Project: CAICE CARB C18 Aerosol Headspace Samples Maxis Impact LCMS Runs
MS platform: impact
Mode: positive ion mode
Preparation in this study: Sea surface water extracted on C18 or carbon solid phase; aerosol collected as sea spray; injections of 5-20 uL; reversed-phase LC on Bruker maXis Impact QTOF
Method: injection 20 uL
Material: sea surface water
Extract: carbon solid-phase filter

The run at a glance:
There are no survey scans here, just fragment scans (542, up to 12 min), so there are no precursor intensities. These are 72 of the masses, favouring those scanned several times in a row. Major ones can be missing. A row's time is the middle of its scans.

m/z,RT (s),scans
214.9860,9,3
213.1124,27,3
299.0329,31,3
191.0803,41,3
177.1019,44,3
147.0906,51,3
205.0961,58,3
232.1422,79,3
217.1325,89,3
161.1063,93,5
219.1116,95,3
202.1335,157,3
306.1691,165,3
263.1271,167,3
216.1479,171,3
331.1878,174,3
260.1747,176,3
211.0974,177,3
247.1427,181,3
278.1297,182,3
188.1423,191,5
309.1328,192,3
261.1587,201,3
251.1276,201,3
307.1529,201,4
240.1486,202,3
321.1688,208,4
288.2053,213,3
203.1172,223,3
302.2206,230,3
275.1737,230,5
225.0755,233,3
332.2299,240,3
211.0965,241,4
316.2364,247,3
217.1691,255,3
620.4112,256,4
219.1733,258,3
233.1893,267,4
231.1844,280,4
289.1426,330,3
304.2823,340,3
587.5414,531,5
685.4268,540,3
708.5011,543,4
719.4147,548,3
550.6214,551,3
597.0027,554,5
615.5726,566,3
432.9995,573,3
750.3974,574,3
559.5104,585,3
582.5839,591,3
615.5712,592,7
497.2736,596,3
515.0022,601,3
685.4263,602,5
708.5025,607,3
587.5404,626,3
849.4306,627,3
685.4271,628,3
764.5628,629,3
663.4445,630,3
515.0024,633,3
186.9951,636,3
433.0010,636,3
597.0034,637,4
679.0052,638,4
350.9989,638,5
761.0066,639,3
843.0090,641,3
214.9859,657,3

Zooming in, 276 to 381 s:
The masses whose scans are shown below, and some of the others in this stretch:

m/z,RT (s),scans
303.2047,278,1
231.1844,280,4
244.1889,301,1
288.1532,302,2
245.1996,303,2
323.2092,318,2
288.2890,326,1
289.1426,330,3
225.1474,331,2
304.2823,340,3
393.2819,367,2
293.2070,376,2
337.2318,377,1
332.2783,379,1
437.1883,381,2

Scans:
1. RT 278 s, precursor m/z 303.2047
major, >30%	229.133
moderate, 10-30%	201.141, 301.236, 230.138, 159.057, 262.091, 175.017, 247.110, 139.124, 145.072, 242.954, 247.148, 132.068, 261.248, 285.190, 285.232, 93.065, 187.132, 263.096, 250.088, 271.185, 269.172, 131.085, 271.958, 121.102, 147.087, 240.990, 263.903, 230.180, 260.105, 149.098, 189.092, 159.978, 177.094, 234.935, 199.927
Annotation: Best ion formula, uncertain: C18H27N2O2+. A better scan would help confirm this. Some main peaks are unassigned, so the spectrum may be mixed.

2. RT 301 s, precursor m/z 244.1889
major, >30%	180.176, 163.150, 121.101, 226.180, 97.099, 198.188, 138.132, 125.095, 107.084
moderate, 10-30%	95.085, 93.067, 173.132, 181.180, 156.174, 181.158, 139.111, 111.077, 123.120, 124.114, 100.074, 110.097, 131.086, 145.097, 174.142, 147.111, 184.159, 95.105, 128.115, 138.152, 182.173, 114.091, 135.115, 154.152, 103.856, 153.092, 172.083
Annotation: The ion is C13H26NO3+.
Fragment ions: 95.085 C7H11+ | 97.099 C7H13+ | 100.074 C5H10NO+ | 107.084 C8H11+ | 110.097 C7H12N+ | 114.091 C6H12NO+ | 121.101 C9H13+ | 124.114 C8H14N+ | 125.095 C8H13O+ | 131.086 C10H11+ | 135.115 C10H15+ | 139.111 C9H15O+ | 156.174 C10H22N+ loss of C3H4O3 | 163.150 C12H19+ | 173.132 C13H17+ | 180.176 C12H22N+ loss of CH2O2 + H2O | 181.158 C12H21O+ loss of CH5NO2 | 226.180 C13H24NO2+ loss of H2O

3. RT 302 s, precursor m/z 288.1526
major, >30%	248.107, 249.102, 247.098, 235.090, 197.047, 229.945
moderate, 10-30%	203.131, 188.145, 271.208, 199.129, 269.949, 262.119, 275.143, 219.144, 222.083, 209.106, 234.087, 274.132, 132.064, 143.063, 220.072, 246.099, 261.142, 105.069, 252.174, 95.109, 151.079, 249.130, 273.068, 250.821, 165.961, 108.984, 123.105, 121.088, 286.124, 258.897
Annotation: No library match. Formula: undetermined. Mass differences fit HCN to 261.142. By mass alone: 132.064 C5H10NO3+.

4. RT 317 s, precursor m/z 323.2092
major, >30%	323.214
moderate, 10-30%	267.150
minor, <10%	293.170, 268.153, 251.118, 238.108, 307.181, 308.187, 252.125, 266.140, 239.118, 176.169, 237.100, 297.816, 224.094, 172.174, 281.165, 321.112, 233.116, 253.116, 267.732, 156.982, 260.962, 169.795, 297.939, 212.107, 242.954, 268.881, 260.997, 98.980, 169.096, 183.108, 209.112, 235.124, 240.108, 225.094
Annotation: Likely formula C21H26N2O ([M+H]+, ion C21H27N2O+).
Candidates for C21H26N2O [M+H]+, with the chance of each: 4-(1H-benzimidazol-2-yl)-2,6-ditert-butylphenol, CC(C)(C)c1cc(-c2nc3ccccc3[nH]2)cc(C(C)(C)C)c1O 0.48 | 2-(1H-benzimidazol-2-yl)-4,6-ditert-butylphenol, CC(C)(C)c1cc(-c2nc3ccccc3[nH]2)c(O)c(C(C)(C)C)c1 0.04 | other 0.48
Fragment ions: 212.107 C14H14NO+ | 235.124 C16H15N2+ loss of C5H12O | 237.100 C15H13N2O+ loss of C6H14 | 239.118 C15H15N2O+ loss of C6H12 | 251.118 C16H15N2O+ loss of C5H12 | 267.150 C17H19N2O+ loss of C4H8 | 281.165 C18H21N2O+ loss of C3H6 | 307.181 C20H23N2O+ loss of CH4 | 323.214 precursor

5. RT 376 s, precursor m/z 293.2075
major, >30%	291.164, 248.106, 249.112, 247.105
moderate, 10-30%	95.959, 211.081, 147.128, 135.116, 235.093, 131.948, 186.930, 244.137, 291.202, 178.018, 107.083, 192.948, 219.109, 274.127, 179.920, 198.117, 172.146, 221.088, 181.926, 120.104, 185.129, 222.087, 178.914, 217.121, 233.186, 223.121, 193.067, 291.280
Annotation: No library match. Formula: undetermined. Mass differences fit C2H4O2 to 233.186. By mass alone: 120.104 C5H14NO2+.

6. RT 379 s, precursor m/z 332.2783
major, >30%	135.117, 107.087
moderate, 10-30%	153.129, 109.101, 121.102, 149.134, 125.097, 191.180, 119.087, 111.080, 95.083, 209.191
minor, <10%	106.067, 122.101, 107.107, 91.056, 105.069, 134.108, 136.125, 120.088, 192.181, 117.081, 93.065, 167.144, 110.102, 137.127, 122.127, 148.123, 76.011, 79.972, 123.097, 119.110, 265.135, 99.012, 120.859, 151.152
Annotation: Likely formula C18H34O4 ([M+NH4]+, ion C18H38NO4+).
Candidates for C18H34O4 [M+NH4]+, with the chance of each: CC(C)CC(C)(C#CC(C)(CC(C)C)OCCO)OCCO 0.28 | other 0.72
Fragment ions: 105.069 C8H9+ | 109.101 C8H13+ | 111.080 C7H11O+ | 119.087 C9H11+ | 121.102 C9H13+ | 125.097 C8H13O+ | 135.117 C10H15+ | 149.134 C11H17+ | 153.129 C10H17O+ | 167.144 C11H19O+

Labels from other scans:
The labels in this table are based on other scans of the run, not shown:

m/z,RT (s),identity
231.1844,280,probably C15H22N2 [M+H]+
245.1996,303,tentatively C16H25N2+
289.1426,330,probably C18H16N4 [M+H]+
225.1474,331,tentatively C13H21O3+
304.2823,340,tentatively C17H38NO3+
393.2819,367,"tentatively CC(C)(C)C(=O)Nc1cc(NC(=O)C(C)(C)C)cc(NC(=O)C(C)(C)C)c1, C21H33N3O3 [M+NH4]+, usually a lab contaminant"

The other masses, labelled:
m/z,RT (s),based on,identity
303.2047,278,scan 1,tentatively C18H27N2O2+ (the spectrum may be mixed)
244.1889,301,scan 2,C13H26NO3+
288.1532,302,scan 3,no label
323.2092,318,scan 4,probably C21H26N2O [M+H]+
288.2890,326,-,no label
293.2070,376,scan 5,no label
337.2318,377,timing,probably [M+Na]+ of the molecule that gives 332.2783 (C18H34O4)
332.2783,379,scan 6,probably C18H34O4 [M+NH4]+
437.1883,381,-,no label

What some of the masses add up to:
- At 379 s, 2 masses probably come from one molecule, C18H34O4: 332.2783 [M+NH4]+ and 337.2318 [M+Na]+.